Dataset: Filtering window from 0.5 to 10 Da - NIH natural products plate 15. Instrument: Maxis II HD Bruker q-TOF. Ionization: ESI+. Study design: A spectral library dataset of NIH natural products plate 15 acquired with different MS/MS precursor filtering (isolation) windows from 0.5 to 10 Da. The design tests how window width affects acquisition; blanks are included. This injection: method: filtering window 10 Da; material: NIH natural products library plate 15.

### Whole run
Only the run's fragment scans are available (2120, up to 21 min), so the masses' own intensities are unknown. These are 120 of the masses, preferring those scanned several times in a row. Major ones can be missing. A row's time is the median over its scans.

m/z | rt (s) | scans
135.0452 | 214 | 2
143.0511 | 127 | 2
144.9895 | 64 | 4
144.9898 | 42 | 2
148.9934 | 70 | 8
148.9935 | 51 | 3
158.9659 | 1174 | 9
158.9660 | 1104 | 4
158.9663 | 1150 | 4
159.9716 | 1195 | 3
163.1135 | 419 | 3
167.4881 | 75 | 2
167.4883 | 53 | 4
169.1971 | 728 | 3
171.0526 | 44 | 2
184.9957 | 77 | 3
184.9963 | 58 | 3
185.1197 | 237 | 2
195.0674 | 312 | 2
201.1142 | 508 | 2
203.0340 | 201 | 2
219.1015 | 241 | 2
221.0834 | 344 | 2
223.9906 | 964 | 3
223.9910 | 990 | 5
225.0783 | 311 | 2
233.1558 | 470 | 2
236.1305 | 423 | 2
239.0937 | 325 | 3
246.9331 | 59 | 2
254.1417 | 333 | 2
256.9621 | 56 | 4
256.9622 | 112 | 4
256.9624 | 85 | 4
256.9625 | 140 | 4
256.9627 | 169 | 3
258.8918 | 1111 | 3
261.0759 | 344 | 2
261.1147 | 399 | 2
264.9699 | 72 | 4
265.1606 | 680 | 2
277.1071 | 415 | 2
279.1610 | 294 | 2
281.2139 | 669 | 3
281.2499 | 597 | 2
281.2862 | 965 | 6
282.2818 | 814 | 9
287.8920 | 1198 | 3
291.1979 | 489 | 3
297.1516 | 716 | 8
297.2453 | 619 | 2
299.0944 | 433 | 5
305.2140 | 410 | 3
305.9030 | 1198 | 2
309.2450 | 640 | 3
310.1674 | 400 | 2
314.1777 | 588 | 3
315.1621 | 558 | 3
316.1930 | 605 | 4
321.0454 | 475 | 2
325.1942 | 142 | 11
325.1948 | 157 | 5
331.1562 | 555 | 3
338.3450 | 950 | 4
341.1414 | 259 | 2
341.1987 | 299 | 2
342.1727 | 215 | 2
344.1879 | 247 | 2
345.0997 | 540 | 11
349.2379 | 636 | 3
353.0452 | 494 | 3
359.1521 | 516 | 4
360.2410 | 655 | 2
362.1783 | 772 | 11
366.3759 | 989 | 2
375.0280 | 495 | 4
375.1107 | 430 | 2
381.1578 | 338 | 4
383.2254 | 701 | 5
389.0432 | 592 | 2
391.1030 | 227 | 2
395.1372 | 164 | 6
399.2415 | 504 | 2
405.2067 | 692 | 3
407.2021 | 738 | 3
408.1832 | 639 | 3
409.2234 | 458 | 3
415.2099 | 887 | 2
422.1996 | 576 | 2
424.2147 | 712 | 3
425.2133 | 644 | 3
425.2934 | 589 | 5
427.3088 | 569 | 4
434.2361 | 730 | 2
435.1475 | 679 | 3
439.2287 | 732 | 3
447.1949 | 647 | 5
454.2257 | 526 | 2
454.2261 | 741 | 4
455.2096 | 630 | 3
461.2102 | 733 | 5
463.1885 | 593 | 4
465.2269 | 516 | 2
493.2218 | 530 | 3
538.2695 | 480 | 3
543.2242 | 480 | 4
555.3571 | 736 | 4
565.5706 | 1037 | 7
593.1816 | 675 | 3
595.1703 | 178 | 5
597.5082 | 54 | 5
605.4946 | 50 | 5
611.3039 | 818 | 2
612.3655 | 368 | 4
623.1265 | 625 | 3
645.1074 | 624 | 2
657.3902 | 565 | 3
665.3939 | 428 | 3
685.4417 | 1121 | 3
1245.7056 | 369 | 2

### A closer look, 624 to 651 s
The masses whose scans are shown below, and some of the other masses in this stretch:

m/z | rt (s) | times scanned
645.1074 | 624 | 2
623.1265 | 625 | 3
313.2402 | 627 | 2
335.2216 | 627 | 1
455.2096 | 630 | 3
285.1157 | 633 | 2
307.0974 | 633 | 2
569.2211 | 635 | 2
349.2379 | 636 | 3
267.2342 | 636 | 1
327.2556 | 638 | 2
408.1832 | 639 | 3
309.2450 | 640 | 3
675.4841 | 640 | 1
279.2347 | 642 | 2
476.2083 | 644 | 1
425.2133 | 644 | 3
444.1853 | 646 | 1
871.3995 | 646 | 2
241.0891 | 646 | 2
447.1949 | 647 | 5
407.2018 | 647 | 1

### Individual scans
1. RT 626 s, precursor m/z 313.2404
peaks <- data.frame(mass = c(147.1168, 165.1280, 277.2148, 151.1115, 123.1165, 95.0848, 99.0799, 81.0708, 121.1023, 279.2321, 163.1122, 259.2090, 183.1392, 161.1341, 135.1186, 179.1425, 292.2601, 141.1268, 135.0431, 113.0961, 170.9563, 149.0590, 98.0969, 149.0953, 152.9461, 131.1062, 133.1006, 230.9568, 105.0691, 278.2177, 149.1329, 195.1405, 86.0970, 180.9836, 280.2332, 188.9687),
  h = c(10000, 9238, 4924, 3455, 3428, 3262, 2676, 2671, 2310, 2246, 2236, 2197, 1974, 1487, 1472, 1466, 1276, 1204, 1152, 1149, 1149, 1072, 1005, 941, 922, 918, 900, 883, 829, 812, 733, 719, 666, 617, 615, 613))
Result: Composition C18H33O4+; not identified further. (p = 0.99).
Assigned peaks: m/z 81.0708 C6H9+ | m/z 95.0848 C7H11+ | m/z 99.0799 C6H11O+ | m/z 105.0691 C8H9+ | m/z 113.0961 C7H13O+ | m/z 121.1023 C9H13+ | m/z 123.1165 C9H15+ | m/z 131.1062 C7H15O2+ | m/z 133.1006 C10H13+ | m/z 141.1268 C9H17O+ | m/z 147.1168 C11H15+ | m/z 149.0590 C9H9O2+ | m/z 149.1329 C11H17+ | m/z 151.1115 C10H15O+ | m/z 163.1122 C11H15O+ | m/z 165.1280 C11H17O+ | m/z 179.1425 C12H19O+ | m/z 183.1392 C11H19O2+

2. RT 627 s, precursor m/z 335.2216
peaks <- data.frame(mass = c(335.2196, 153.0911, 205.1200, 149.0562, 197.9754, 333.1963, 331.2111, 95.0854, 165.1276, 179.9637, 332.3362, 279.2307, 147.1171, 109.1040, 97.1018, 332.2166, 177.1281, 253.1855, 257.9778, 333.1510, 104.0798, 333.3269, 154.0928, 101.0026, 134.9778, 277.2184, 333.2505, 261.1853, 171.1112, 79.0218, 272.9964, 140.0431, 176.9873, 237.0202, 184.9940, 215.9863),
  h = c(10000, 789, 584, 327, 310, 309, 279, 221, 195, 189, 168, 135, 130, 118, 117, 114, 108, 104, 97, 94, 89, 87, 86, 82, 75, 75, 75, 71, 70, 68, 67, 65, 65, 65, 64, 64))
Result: Best ion formula, uncertain: C18H32NaO4+.

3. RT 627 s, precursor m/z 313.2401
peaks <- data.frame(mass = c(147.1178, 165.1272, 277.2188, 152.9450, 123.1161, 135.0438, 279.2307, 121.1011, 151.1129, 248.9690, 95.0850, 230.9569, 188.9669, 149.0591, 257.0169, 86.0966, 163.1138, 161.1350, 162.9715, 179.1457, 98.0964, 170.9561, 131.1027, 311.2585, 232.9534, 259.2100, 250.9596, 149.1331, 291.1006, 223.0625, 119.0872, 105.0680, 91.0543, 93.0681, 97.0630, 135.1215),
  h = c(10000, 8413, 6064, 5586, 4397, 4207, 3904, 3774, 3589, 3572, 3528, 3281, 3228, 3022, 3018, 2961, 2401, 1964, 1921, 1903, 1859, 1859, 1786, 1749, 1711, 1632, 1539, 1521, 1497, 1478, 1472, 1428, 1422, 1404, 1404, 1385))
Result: Low-mass fragments fit 151.1129 C10H15O+, 149.1331 C11H17+, 121.1011 C9H13+, 98.0964 C6H12N+, 95.0850 C7H11+, 91.0543 C7H7+, 86.0966 C5H12N+. Commonly read as 86.0966 (leucine or isoleucine immonium), though other structures fit.

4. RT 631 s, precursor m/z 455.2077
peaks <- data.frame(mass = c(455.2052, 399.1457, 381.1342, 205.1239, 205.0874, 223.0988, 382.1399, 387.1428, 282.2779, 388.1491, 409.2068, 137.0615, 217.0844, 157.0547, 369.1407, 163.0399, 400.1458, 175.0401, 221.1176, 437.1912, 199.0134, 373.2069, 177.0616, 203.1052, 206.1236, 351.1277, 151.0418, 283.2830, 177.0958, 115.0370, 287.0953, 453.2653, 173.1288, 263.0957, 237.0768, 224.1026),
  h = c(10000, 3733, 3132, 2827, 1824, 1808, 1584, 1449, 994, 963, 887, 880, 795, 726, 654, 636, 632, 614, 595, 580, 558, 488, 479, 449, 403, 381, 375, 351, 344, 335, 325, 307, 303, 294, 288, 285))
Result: Best ion formula, uncertain: C24H32NaO7+.

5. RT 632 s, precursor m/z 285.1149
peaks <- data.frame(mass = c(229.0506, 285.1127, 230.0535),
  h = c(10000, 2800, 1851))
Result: Ion C17H17O4+, likely [M+H]+ of C17H16O4; structure open. (p = 0.97).
Assigned peaks: m/z 229.0506 C13H9O4+ | m/z 285.1127 precursor

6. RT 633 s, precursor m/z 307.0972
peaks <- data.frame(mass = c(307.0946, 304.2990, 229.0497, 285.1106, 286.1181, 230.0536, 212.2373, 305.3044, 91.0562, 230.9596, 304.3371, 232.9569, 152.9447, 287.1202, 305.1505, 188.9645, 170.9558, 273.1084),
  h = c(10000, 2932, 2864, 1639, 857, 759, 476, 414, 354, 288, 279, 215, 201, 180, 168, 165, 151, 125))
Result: Appears at about the same time as scan 5, and the two masses fit one molecule, C17H16O4, as [M+H]+ there and [M+Na]+ here. That would make the ion C17H16NaO4+.

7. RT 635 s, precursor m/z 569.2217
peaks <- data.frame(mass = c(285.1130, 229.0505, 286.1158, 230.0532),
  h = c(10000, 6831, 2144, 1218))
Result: Composition C34H33O8+; not identified further. (p = 0.99).
Assigned peaks: m/z 229.0505 C13H9O4+ | m/z 285.1130 C17H17O4+

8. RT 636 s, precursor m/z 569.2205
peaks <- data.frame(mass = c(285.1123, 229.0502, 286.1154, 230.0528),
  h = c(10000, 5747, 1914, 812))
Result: Composition C34H33O8+; not identified further. (p = 0.99).
Assigned peaks: m/z 229.0502 C13H9O4+ | m/z 285.1123 C17H17O4+

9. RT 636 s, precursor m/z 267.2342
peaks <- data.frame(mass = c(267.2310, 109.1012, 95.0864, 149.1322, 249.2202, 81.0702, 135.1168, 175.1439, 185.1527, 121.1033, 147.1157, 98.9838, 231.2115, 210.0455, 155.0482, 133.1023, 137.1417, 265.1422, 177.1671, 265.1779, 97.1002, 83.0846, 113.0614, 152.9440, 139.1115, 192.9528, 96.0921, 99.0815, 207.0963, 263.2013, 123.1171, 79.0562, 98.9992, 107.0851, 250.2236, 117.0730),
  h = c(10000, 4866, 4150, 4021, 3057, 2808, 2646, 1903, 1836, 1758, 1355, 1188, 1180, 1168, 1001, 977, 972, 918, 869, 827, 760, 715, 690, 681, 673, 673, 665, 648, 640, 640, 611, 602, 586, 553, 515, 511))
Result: Composition C17H31O2+; not identified further. A better scan would help confirm this.

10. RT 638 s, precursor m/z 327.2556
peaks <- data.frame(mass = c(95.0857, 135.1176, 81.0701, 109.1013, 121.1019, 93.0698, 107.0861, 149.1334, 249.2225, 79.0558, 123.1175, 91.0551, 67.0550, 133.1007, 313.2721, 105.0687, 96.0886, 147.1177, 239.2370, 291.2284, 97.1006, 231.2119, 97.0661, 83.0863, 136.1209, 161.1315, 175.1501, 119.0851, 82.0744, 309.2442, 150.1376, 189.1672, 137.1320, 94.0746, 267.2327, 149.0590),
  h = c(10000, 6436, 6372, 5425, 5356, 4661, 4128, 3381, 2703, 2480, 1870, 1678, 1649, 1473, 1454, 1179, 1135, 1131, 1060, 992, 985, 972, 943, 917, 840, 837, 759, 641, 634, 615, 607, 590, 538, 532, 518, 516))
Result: Ion C19H35O4+, likely [M+H]+ of C19H34O4; structure open. (p = 0.82). Class: Fatty Acyls.
Assigned peaks: m/z 67.0550 C5H7+ | m/z 81.0701 C6H9+ | m/z 83.0863 C6H11+ | m/z 91.0551 C7H7+ | m/z 93.0698 C7H9+ | m/z 95.0857 C7H11+ | m/z 97.1006 C7H13+ | m/z 107.0861 C8H11+ | m/z 109.1013 C8H13+ | m/z 119.0851 C9H11+ | m/z 121.1019 C9H13+ | m/z 123.1175 C9H15+ | m/z 133.1007 C10H13+ | m/z 135.1176 C10H15+ | m/z 137.1320 C10H17+ | m/z 147.1177 C11H15+ | m/z 149.1334 C11H17+ | m/z 231.2119 C17H27+ | m/z 239.2370 C16H31O+ | m/z 249.2225 C17H29O+ | m/z 267.2327 C17H31O2+ | m/z 309.2442 C19H33O3+

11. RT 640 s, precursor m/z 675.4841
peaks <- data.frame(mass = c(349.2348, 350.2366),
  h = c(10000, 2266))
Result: Elutes with scan 10, and the two masses fit one molecule, C19H34O4, as [M+H]+ there and [2M+Na]+ here. So this ion is probably C38H68NaO8+.
Assigned peaks: m/z 349.2348 C19H34NaO4+

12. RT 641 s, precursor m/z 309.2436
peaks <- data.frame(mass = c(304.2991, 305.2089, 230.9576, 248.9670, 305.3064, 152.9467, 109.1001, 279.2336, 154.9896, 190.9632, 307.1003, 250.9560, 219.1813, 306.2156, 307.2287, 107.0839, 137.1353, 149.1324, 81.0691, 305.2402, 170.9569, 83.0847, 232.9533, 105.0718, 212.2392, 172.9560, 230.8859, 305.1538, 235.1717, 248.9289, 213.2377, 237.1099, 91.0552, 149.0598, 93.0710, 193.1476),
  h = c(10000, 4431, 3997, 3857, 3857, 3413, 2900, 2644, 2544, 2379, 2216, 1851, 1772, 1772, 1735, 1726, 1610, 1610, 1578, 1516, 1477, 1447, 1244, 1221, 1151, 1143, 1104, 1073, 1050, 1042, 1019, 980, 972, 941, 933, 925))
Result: Comes out with scan 10, and together they fit one molecule, C19H34O4, as [M+H]+ there and [M+H-H2O]+ here. So this ion is probably C19H33O3+.

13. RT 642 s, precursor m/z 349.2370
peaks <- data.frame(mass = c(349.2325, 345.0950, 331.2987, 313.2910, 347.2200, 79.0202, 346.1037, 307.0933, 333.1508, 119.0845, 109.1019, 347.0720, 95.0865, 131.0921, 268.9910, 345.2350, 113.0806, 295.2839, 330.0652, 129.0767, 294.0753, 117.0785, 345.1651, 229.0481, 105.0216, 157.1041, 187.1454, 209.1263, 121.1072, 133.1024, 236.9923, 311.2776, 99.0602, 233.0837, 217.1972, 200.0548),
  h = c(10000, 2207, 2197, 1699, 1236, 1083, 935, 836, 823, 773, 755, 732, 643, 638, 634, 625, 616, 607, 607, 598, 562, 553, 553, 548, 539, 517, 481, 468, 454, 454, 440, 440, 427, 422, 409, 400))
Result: Elutes with scan 10, and together they fit one molecule, C19H34O4, as [M+H]+ there and [M+Na]+ here. Without that clue: Low-mass fragments fit 109.1019 C8H13+, 95.0865 C7H11+.

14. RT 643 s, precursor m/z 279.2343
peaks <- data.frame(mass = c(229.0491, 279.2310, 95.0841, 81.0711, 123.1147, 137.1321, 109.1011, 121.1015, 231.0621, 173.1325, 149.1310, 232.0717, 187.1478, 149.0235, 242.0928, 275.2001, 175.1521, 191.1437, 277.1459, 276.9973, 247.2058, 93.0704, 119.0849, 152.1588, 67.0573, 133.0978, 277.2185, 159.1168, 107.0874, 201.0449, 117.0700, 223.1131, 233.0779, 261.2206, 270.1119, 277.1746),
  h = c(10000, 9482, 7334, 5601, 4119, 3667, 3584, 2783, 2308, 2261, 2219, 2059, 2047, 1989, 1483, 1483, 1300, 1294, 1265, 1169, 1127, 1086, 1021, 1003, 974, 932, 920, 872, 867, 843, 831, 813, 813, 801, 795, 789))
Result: Composition C18H31O2+; not identified further.

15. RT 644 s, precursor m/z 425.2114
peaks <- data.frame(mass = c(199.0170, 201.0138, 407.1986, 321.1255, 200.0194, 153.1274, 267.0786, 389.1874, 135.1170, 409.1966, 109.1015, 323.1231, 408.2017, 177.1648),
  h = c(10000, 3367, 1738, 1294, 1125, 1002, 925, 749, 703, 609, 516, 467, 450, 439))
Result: Ion C23H34ClO5+, likely [M+H]+ of C23H33ClO5; structure open. (p = 0.97).
Ranked candidates for C23H33ClO5 [M+H]+: Chlorocylindrocarpol, CC(=CCc1c(O)c(Cl)c(C)c(C=O)c1O)CCC=C(C)CCC(O)C(C)(C)O (23%) | something else (77%)
Assigned peaks: m/z 109.1015 C8H13+ | m/z 135.1170 C10H15+ | m/z 153.1274 C10H17O+ | m/z 177.1648 C13H21+ | m/z 199.0170 C9H8ClO3+ | m/z 267.0786 C14H16ClO3+ | m/z 321.1255 C18H22ClO3+ | m/z 389.1874 C23H30ClO3+ | m/z 407.1986 C23H32ClO4+

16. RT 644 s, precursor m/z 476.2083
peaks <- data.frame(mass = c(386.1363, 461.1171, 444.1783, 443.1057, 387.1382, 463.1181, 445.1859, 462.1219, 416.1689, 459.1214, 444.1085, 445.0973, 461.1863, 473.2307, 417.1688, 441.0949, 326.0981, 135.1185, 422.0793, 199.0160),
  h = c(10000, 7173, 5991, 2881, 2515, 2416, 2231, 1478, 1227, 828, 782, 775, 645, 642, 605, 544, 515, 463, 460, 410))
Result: Best ion formula, uncertain: C26H31NNaO6+. (p = 0.54).
Assigned peaks: m/z 386.1363 C22H21NNaO4+ | m/z 444.1783 C25H27NNaO5+ | m/z 445.1859 C25H28NNaO5+•

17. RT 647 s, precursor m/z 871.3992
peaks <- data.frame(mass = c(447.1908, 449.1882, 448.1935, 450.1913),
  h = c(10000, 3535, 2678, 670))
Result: Comes out with scan 15, and together they fit one molecule, C23H33ClO5, as [M+H]+ there and [2M+Na]+ here. So this ion is probably C46H66Cl2NaO10+.

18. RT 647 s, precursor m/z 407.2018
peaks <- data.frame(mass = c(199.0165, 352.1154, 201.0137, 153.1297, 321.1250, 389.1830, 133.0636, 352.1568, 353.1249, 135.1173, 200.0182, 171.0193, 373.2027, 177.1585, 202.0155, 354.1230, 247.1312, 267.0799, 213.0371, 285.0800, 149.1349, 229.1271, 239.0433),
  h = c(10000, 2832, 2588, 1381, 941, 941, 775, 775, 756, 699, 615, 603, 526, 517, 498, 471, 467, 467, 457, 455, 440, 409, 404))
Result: Appears at about the same time as scan 15, and together they fit one molecule, C23H33ClO5, as [M+H]+ there and [M+H-H2O]+ here. The ion is then C23H32ClO4+.
Assigned peaks: m/z 135.1173 C10H15+ | m/z 199.0165 C9H8ClO3+ | m/z 267.0799 C14H16ClO3+ | m/z 321.1250 C18H22ClO3+

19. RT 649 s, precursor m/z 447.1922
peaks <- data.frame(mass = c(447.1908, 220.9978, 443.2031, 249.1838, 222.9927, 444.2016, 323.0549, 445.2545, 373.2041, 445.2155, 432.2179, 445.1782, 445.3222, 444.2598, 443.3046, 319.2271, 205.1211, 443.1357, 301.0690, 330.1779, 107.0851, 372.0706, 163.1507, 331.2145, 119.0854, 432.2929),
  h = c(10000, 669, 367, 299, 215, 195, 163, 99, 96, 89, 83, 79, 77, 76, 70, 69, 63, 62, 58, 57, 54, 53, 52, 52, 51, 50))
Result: Appears at about the same time as scan 15, and together they fit one molecule, C23H33ClO5, as [M+H]+ there and [M+Na]+ here. That would make the ion C23H33ClNaO5+.

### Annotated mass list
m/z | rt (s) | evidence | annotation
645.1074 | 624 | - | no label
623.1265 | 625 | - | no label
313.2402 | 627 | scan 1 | C18H33O4+
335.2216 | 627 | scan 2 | tentatively C18H32NaO4+
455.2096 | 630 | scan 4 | tentatively C24H32NaO7+
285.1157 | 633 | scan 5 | probably C17H16O4 [M+H]+
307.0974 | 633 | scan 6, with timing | probably [M+Na]+ of the molecule that gives 285.1157 (C17H16O4)
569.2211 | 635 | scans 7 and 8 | C34H33O8+
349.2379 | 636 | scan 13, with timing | probably [M+Na]+ of the molecule that gives 327.2556 (C19H34O4)
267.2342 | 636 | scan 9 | probably C17H31O2+
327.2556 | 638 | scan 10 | probably C19H34O4 [M+H]+
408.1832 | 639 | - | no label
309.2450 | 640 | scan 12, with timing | probably [M+H-H2O]+ of the molecule that gives 327.2556 (C19H34O4)
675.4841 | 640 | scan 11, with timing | probably [2M+Na]+ of the molecule that gives 327.2556 (C19H34O4)
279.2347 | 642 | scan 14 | probably C18H31O2+
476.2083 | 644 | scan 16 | tentatively C26H31NNaO6+
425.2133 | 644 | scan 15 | probably C23H33ClO5 [M+H]+
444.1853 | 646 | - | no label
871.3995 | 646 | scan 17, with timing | probably [2M+Na]+ of the molecule that gives 425.2133 (C23H33ClO5)
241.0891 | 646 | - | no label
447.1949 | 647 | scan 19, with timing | probably [M+Na]+ of the molecule that gives 425.2133 (C23H33ClO5)
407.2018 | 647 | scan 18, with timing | probably [M+H-H2O]+ of the molecule that gives 425.2133 (C23H33ClO5)

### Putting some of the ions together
- At 633 s, 2 masses probably come from one molecule, C17H16O4: 285.1157 [M+H]+ and 307.0974 [M+Na]+.
- At 638 s, 4 masses probably come from one molecule, C19H34O4: 327.2556 [M+H]+, 349.2379 [M+Na]+, 309.2450 [M+H-H2O]+ and 675.4841 [2M+Na]+.
- At 644 s, 4 masses probably come from one molecule, C23H33ClO5: 425.2133 [M+H]+, 447.1949 [M+Na]+, 407.2018 [M+H-H2O]+ and 871.3995 [2M+Na]+.